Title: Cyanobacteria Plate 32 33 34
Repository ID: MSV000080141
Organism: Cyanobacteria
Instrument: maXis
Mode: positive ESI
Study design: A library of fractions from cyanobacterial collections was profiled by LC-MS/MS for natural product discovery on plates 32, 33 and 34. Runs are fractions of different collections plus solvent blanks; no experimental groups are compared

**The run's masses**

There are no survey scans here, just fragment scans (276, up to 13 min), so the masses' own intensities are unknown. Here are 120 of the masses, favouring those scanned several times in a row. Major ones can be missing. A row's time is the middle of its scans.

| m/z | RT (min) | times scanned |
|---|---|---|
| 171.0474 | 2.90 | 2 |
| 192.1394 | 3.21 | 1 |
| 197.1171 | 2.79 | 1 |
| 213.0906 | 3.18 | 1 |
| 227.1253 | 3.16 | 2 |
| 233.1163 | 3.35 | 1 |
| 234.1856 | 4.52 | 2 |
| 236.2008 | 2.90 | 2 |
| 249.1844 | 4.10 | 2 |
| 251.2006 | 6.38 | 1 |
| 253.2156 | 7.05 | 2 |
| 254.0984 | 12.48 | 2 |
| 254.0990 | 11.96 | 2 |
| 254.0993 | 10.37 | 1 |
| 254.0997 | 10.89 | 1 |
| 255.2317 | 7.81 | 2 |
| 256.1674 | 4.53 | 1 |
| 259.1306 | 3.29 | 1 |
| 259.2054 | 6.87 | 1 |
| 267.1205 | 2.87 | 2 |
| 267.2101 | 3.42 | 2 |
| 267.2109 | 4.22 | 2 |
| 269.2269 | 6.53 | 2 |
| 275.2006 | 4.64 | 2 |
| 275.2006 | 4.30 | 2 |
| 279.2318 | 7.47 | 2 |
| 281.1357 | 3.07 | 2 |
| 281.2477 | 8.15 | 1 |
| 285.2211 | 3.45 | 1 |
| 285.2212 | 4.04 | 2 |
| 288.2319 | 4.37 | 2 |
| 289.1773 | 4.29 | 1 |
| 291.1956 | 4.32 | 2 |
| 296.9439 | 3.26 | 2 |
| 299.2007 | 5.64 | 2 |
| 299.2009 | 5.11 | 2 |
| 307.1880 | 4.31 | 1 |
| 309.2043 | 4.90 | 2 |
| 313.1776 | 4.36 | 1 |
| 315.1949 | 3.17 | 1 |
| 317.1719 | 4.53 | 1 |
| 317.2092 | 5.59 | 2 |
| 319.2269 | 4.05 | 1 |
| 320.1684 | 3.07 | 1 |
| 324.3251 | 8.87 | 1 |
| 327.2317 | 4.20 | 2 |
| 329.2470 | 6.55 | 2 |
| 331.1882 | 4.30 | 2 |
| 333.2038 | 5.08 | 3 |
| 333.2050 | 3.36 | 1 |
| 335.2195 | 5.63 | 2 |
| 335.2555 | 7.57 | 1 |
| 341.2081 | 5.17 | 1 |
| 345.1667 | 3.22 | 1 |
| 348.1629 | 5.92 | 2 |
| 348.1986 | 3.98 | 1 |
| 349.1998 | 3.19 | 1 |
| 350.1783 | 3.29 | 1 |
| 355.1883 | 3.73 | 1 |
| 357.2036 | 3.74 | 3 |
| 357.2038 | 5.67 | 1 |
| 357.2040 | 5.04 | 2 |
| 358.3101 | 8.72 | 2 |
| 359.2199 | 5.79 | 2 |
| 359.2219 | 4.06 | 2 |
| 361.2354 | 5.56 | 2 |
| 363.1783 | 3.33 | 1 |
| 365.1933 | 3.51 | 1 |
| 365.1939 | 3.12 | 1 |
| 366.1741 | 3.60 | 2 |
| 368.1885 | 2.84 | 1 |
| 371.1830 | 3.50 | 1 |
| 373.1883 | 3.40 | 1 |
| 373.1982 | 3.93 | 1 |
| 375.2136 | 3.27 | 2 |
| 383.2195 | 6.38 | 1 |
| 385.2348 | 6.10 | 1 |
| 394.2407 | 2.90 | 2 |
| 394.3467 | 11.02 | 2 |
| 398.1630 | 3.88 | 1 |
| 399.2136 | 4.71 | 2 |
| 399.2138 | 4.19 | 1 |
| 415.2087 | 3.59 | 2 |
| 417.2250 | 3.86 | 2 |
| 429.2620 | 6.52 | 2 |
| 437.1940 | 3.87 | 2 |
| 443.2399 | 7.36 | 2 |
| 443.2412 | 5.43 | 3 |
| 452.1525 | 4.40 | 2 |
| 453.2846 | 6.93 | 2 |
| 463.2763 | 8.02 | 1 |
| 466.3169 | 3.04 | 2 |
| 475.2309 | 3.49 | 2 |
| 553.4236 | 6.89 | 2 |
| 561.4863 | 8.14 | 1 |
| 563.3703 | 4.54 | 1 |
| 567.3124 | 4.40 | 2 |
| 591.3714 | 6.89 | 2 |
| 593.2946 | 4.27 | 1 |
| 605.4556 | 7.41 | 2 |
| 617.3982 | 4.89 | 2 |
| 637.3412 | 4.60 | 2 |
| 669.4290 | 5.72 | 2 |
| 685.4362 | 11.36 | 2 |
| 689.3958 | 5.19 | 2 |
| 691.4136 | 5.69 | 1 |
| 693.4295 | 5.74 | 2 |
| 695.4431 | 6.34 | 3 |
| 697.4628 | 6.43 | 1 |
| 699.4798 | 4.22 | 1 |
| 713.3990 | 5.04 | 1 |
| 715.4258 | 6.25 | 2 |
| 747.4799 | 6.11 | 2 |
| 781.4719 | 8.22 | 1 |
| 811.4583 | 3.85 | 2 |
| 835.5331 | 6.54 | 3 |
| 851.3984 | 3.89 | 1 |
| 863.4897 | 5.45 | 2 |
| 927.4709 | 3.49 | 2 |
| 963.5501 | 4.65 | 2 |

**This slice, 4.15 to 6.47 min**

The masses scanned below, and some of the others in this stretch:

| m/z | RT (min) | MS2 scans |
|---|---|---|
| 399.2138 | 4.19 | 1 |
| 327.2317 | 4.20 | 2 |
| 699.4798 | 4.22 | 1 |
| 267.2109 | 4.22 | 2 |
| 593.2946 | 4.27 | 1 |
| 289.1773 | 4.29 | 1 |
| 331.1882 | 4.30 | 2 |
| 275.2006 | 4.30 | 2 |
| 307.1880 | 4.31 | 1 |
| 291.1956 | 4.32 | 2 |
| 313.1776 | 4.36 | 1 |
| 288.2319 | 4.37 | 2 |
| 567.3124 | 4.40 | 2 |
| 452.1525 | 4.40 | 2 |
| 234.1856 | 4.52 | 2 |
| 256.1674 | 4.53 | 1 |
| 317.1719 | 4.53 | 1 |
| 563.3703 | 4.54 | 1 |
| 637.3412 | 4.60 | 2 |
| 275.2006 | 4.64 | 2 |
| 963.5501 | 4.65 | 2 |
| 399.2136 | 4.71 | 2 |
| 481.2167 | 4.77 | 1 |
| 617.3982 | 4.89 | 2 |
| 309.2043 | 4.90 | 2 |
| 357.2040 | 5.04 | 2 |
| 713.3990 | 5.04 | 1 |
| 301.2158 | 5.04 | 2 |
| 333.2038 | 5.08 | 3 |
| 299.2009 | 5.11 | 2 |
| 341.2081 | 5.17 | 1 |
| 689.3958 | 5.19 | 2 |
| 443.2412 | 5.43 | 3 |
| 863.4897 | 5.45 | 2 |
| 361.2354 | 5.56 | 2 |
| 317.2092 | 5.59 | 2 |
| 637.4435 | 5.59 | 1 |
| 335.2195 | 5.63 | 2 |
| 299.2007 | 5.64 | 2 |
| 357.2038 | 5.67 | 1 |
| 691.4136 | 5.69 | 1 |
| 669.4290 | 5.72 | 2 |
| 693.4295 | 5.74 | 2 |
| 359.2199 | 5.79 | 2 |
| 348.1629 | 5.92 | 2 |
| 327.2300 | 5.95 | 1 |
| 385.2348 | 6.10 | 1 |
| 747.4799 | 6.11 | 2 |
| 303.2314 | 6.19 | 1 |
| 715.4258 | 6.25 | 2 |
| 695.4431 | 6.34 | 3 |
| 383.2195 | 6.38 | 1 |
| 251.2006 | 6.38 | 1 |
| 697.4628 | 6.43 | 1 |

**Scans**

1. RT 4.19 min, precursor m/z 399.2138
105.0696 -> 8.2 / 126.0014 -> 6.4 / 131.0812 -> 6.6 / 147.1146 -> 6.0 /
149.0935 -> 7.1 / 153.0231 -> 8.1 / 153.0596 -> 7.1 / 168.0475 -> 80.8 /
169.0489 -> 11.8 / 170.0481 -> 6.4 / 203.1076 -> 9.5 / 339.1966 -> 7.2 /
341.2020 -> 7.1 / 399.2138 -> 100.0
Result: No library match. No formula scored well. Low-mass fragments fit 131.0812 C5H11N2O2+, 105.0696 C8H9+.

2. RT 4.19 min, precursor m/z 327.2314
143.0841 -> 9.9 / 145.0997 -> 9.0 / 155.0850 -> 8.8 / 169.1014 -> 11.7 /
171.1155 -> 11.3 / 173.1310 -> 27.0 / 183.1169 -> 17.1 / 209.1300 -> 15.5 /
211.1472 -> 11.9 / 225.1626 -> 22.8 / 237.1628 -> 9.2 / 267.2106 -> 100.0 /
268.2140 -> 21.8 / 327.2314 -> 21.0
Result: The ion is C22H31O2+. (p = 1.00).
Annotated peaks:
- m/z 155.0850 C12H11+ loss of C10H20O2
- m/z 169.1014 C13H13+ loss of C9H18O2
- m/z 183.1169 C14H15+ loss of C8H16O2
- m/z 211.1472 C16H19+ loss of C6H12O2
- m/z 225.1626 C17H21+ loss of C5H10O2
- m/z 237.1628 C18H21+ loss of C4H10O2
- m/z 267.2106 C20H27+ loss of C2H4O2
- m/z 327.2314 C22H31O2+ precursor

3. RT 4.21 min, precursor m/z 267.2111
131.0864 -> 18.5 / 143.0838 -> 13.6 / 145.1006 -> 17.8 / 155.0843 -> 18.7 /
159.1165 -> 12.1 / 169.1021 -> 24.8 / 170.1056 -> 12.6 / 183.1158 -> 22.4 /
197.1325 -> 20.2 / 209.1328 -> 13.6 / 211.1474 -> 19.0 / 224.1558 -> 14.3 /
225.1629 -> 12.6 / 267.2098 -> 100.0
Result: The ion is C20H27+. (p = 0.98).
Annotated peaks:
- m/z 131.0864 C10H11+ loss of C10H16
- m/z 159.1165 C12H15+ loss of C8H12
- m/z 169.1021 C13H13+ loss of C7H14
- m/z 183.1158 C14H15+ loss of C6H12
- m/z 197.1325 C15H17+ loss of C5H10
- m/z 209.1328 C16H17+ loss of C4H10
- m/z 211.1474 C16H19+ loss of C4H8
- m/z 224.1558 C17H20+•
- m/z 225.1629 C17H21+ loss of C3H6
- m/z 267.2098 C20H27+ precursor

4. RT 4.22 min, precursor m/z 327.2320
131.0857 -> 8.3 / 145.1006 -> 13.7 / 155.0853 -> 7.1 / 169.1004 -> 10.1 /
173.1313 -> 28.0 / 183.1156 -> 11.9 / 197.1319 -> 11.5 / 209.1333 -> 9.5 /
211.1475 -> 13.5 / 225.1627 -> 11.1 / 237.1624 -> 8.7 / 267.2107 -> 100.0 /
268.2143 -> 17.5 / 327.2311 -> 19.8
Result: The ion is C22H31O2+. (p = 1.00).
Annotated peaks:
- m/z 131.0857 C10H11+ loss of C12H20O2
- m/z 155.0853 C12H11+ loss of C10H20O2
- m/z 169.1004 C13H13+ loss of C9H18O2
- m/z 173.1313 C13H17+ loss of C9H14O2
- m/z 183.1156 C14H15+ loss of C8H16O2
- m/z 197.1319 C15H17+ loss of C7H14O2
- m/z 209.1333 C16H17+ loss of C6H14O2
- m/z 211.1475 C16H19+ loss of C6H12O2
- m/z 225.1627 C17H21+ loss of C5H10O2
- m/z 237.1624 C18H21+ loss of C4H10O2
- m/z 267.2107 C20H27+ loss of C2H4O2
- m/z 327.2311 C22H31O2+ precursor

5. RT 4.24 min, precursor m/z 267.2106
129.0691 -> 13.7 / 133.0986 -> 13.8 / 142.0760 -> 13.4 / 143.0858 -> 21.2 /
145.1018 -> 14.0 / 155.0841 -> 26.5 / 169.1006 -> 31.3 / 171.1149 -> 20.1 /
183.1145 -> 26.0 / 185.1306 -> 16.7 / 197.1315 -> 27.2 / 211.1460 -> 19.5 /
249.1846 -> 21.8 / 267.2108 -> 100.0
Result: Ion formula probably C20H27+. This ion alone may not settle the call.

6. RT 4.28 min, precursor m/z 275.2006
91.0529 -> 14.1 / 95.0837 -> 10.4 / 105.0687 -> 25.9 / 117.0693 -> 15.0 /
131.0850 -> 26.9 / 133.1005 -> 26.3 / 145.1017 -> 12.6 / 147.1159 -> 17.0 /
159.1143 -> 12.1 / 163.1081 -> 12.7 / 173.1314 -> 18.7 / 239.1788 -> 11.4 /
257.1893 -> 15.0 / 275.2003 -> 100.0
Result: The ion is C18H27O2+. (p = 1.00).
Annotated peaks:
- m/z 105.0687 C8H9+ loss of C10H18O2
- m/z 117.0693 C9H9+ loss of C9H18O2
- m/z 131.0850 C10H11+ loss of C8H16O2
- m/z 133.1005 C10H13+ loss of C8H14O2
- m/z 147.1159 C11H15+ loss of C7H12O2
- m/z 173.1314 C13H17+ loss of C5H10O2
- m/z 239.1788 C18H23+ loss of 2 H2O
- m/z 257.1893 C18H25O+ loss of H2O
- m/z 275.2003 C18H27O2+ precursor

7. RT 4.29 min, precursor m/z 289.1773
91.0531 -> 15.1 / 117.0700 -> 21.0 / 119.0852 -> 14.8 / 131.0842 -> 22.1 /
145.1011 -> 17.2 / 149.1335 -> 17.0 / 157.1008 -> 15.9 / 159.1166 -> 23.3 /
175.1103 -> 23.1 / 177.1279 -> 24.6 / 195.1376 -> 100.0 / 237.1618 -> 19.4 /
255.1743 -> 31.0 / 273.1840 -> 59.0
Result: Ion formula probably C16H26NaO3+. (p = 0.68).
Annotated peaks:
- m/z 91.0531 C7H7+ loss of C9H19NaO3
- m/z 117.0700 C9H9+
- m/z 119.0852 C9H11+ loss of C7H15NaO3
- m/z 157.1008 C12H13+
- m/z 159.1166 C12H15+
- m/z 175.1103 C10H16NaO+ loss of C6H10O2
- m/z 177.1279 C12H17O+ loss of C4H9NaO2
- m/z 195.1376 C12H19O2+ loss of C4H7NaO

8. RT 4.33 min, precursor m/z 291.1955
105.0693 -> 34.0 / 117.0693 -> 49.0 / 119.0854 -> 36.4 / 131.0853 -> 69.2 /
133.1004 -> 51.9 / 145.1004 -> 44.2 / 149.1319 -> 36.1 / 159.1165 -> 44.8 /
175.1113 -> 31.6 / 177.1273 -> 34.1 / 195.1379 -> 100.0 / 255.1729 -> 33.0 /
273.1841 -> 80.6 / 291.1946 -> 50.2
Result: The ion is C18H27O3+. (p = 1.00).
Ranked candidates for C18H26O3 [M+H]+:
- Ecklonialactone A, CCC1OC(=O)CCCCC=CCC=CC2C1CC1OC12 (0.10)
- something else (0.90)
Annotated peaks:
- m/z 105.0693 C8H9+ loss of C10H18O3
- m/z 117.0693 C9H9+ loss of C9H18O3
- m/z 119.0854 C9H11+ loss of C9H16O3
- m/z 131.0853 C10H11+ loss of C8H16O3
- m/z 133.1004 C10H13+ loss of C8H14O3
- m/z 149.1319 C11H17+ loss of C7H10O3
- m/z 159.1165 C12H15+ loss of C6H12O3
- m/z 175.1113 C12H15O+ loss of C6H12O2
- m/z 177.1273 C12H17O+ loss of C6H10O2
- m/z 195.1379 C12H19O2+ loss of C6H8O
- m/z 255.1729 C18H23O+ loss of 2 H2O
- m/z 273.1841 C18H25O2+ loss of H2O
- m/z 291.1946 C18H27O3+ precursor

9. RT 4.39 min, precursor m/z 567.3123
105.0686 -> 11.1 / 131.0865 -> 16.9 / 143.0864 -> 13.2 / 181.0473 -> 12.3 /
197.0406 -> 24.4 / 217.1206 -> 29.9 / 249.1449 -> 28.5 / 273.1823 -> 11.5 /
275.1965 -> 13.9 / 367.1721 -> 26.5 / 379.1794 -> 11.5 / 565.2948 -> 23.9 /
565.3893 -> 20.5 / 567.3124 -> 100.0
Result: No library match. No formula scored well. Low-mass fragments fit 143.0864 C11H11+, 131.0865 C10H11+.

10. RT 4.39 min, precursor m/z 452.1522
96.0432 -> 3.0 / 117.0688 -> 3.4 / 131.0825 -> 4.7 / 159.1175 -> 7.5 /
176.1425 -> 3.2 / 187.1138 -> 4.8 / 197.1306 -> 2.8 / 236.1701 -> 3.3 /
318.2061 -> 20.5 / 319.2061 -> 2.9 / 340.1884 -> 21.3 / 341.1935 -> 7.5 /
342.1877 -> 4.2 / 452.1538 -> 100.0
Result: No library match. No formula scored well. Low-mass fragments fit 159.1175 C12H15+.

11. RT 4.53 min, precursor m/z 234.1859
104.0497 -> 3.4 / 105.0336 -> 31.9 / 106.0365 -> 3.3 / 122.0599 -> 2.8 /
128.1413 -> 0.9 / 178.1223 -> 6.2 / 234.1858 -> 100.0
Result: Tentatively N,N-dibutylbenzamide, CCCCN(CCCC)C(=O)c1ccccc1 (C15H23NO, [M+H]+). (p = 0.51). Class: Benzene and substituted derivatives.
Ranked candidates for C15H23NO [M+H]+:
- N,N-dibutylbenzamide, CCCCN(CCCC)C(=O)c1ccccc1 (0.51)
- something else (0.49)
Annotated peaks:
- m/z 104.0497 C7H6N+ loss of C8H18O
- m/z 105.0336 C7H5O+ loss of C8H19N
- m/z 122.0599 C7H8NO+ loss of C8H16
- m/z 178.1223 C11H16NO+ loss of C4H8
- m/z 234.1858 C15H24NO+ precursor

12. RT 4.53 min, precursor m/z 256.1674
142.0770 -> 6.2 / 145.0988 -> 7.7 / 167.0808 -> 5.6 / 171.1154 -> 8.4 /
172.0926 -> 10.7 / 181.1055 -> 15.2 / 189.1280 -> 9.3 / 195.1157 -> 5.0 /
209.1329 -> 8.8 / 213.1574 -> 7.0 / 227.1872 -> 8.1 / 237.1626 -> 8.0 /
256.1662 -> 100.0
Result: Elutes with scan 11, and together they fit one molecule, C15H23NO, as [M+H]+ there and [M+Na]+ here. The ion is then C15H23NNaO+.

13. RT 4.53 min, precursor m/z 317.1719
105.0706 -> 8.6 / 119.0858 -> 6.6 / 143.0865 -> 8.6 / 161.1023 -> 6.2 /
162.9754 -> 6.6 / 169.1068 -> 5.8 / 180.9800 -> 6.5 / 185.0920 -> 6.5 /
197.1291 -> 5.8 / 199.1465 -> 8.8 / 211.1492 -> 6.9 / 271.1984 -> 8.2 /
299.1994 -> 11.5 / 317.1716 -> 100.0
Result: Ion formula probably C17H26NaO4+.

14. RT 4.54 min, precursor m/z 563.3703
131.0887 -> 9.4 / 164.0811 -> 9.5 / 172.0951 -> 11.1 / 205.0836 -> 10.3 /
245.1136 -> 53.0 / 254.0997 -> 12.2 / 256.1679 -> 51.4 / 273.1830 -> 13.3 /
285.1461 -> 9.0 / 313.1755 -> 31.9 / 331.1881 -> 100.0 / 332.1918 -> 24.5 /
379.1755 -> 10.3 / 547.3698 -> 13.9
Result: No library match. No formula scored well.

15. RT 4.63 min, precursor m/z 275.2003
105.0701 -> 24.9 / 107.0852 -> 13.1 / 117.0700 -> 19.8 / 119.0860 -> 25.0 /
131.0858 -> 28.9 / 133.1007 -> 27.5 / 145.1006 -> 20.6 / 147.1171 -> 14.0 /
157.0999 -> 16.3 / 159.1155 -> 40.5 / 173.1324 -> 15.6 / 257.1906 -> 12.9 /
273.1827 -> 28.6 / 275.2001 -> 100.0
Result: The ion is C18H27O2+. (p = 1.00).
Annotated peaks:
- m/z 105.0701 C8H9+ loss of C10H18O2
- m/z 107.0852 C8H11+ loss of C10H16O2
- m/z 117.0700 C9H9+ loss of C9H18O2
- m/z 119.0860 C9H11+ loss of C9H16O2
- m/z 131.0858 C10H11+ loss of C8H16O2
- m/z 133.1007 C10H13+ loss of C8H14O2
- m/z 147.1171 C11H15+ loss of C7H12O2
- m/z 173.1324 C13H17+ loss of C5H10O2
- m/z 257.1906 C18H25O+ loss of H2O
- m/z 275.2001 C18H27O2+ precursor

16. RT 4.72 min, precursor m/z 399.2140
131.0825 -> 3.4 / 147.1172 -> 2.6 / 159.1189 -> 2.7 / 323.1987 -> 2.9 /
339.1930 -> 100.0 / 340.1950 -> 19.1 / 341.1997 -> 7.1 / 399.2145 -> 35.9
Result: The ion is C22H32NaO5+. (p = 0.92).
Annotated peaks:
- m/z 339.1930 C20H28NaO3+ loss of C2H4O2
- m/z 399.2145 C22H32NaO5+ precursor

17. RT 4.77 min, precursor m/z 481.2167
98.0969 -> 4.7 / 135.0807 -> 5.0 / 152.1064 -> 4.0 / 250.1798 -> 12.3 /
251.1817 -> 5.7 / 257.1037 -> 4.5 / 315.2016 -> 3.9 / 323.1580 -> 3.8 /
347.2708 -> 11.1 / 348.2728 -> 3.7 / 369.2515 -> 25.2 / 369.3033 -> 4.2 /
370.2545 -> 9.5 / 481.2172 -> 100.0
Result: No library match. No formula scored well. Low-mass fragments fit 135.0807 C9H11O+, 98.0969 C6H12N+.

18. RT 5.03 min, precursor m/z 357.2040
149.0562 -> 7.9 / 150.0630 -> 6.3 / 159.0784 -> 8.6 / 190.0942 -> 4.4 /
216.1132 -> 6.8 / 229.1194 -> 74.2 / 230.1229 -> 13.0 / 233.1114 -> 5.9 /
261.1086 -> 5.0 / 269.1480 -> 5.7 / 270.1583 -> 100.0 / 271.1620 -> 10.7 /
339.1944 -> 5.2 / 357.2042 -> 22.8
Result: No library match. Candidate ion formulas, none certain: C20H30NaO4+ 0.09.

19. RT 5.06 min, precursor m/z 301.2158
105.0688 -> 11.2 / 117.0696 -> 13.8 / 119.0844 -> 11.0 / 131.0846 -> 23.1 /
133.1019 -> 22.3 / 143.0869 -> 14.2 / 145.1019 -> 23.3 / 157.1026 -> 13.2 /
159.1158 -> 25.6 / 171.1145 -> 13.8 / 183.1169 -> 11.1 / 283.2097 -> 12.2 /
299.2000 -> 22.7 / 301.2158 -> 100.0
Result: The ion is C20H29O2+.

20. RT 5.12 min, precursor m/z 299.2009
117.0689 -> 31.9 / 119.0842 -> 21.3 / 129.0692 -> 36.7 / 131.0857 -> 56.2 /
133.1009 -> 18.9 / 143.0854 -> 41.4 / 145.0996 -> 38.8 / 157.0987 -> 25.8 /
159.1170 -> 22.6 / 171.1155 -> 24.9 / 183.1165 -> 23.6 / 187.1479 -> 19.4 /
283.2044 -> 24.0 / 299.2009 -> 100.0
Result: The ion is C20H27O2+. (p = 1.00).
Annotated peaks:
- m/z 117.0689 C9H9+ loss of C11H18O2
- m/z 129.0692 C10H9+ loss of C10H18O2
- m/z 131.0857 C10H11+ loss of C10H16O2
- m/z 133.1009 C10H13+ loss of C10H14O2
- m/z 143.0854 C11H11+ loss of C9H16O2
- m/z 159.1170 C12H15+ loss of C8H12O2
- m/z 171.1155 C13H15+ loss of C7H12O2
- m/z 183.1165 C14H15+ loss of C6H12O2
- m/z 187.1479 C14H19+ loss of C6H8O2
- m/z 299.2009 C20H27O2+ precursor

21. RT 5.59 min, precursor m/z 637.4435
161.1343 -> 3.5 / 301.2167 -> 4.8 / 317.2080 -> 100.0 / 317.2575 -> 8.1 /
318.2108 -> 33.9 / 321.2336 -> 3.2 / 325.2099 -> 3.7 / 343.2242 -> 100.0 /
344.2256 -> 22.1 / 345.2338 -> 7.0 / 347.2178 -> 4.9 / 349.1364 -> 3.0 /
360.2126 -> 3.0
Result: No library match. Candidate ion formulas, none certain: C35H61N2O8+ 0.15.

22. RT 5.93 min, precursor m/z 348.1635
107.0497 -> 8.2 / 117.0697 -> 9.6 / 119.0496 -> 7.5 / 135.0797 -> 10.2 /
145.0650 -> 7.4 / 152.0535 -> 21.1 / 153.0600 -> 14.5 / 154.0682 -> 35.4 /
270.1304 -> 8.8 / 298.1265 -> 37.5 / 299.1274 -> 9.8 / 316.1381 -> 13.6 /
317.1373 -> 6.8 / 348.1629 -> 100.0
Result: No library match. Candidate ion formulas, none certain: C19H26NO3S+ 0.46. Precursor loses CH4O to 316.1381. Low-mass fragments fit 117.0697 C9H9+, 107.0497 C7H7O+.

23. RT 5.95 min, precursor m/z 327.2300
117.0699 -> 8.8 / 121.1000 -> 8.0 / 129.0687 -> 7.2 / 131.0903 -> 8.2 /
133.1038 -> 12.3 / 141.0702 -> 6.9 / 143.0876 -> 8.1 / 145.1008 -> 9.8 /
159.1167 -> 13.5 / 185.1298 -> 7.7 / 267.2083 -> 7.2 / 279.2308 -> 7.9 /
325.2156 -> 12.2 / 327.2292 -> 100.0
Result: Ion formula probably C20H32NaO2+. (p = 0.65).
Ranked candidates for C20H32O2 [M+Na]+:
- CC1(C=O)CCCC2(C)C1CCC13CC(CO)C(CCC12)C3 (0.06)
- something else (0.94)
Annotated peaks:
- m/z 117.0699 C9H9+
- m/z 121.1000 C9H13+
- m/z 129.0687 C10H9+
- m/z 141.0702 C11H9+
- m/z 159.1167 C12H15+ loss of C8H17NaO2
- m/z 327.2292 C20H32NaO2+ precursor

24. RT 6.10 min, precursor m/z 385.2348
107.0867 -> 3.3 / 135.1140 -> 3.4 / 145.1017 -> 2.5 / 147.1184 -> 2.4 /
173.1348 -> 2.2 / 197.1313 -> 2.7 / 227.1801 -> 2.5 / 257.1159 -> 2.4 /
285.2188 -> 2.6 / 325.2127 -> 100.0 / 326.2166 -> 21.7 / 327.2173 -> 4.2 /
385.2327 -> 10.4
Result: Ion formula probably C22H34NaO4+. (p = 0.61).
Annotated peaks:
- m/z 325.2127 C20H30NaO2+ loss of C2H4O2
- m/z 385.2327 C22H34NaO4+ precursor

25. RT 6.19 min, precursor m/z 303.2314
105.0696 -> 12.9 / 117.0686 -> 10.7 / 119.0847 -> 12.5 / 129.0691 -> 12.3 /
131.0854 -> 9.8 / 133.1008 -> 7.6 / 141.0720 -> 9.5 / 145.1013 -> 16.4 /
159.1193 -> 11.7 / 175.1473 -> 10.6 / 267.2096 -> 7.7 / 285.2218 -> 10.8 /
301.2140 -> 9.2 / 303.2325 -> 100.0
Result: The ion is C20H31O2+.

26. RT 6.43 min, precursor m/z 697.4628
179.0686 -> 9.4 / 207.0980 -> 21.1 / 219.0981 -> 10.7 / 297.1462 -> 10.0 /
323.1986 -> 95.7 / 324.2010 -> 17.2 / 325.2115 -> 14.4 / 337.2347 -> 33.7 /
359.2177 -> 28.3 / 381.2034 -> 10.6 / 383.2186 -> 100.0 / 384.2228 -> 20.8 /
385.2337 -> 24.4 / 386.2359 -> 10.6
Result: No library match. Candidate ion formulas, none certain: C37H65N2O10+ 0.09.

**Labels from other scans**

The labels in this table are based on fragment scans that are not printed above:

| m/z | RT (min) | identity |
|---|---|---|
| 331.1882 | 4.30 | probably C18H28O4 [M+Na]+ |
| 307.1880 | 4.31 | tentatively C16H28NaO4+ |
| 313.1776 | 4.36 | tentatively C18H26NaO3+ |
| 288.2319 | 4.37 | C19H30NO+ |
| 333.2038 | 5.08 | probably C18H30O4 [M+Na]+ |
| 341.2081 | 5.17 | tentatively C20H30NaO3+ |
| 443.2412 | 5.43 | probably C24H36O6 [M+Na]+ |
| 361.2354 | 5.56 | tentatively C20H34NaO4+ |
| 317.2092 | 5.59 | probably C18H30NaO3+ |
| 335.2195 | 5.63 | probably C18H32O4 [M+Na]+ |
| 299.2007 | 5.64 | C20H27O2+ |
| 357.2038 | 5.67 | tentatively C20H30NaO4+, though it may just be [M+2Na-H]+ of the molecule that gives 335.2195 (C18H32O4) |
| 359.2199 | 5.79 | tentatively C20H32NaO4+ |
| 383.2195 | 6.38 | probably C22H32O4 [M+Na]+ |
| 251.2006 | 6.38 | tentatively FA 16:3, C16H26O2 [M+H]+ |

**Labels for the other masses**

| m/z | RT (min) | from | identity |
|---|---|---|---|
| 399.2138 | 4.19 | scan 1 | unassigned |
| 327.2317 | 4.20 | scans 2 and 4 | C22H31O2+ |
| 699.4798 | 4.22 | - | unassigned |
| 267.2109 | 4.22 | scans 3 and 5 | C20H27+ |
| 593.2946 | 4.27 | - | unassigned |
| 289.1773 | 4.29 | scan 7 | tentatively C16H26NaO3+ |
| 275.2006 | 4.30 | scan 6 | C18H27O2+ |
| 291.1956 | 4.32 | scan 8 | C18H27O3+ |
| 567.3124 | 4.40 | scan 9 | unassigned |
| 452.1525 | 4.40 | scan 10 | unassigned |
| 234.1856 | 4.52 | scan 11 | tentatively N,N-dibutylbenzamide, C15H23NO [M+H]+, usually a lab contaminant |
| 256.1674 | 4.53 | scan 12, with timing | probably [M+Na]+ of the molecule that gives 234.1856 (tentatively N,N-dibutylbenzamide), usually a lab contaminant |
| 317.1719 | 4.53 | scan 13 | tentatively C17H26NaO4+ |
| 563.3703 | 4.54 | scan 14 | unassigned |
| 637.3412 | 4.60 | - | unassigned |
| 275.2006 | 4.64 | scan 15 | C18H27O2+ |
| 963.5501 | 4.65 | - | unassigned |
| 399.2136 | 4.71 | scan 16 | C22H32NaO5+ |
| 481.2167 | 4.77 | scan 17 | unassigned |
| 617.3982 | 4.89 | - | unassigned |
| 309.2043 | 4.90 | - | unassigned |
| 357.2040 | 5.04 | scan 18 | unassigned |
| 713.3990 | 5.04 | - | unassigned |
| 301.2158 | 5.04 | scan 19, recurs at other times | probably C20H29O2+ (perhaps background, or a peak's tail) |
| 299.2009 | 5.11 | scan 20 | C20H27O2+ |
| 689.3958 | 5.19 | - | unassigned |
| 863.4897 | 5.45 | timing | probably [2M+Na]+ of the molecule that gives 443.2412 (C24H36O6) |
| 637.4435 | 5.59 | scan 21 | unassigned |
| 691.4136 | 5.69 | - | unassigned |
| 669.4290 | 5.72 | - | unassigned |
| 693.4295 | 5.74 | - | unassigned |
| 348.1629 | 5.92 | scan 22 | unassigned |
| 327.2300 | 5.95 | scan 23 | tentatively C20H32NaO2+ |
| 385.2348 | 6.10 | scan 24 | tentatively C22H34NaO4+ |
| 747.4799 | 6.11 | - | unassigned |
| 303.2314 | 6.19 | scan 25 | probably C20H31O2+ |
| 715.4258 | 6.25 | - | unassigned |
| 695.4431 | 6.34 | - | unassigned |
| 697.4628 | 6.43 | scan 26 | unassigned |

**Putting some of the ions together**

- At 4.52 min, 2 masses probably come from one molecule, tentatively N,N-dibutylbenzamide (C15H23NO), usually a lab contaminant: 234.1856 [M+H]+ and 256.1674 [M+Na]+.
- At 5.43 min, 2 masses probably come from one molecule, C24H36O6: 443.2412 [M+Na]+ and 863.4897 [2M+Na]+.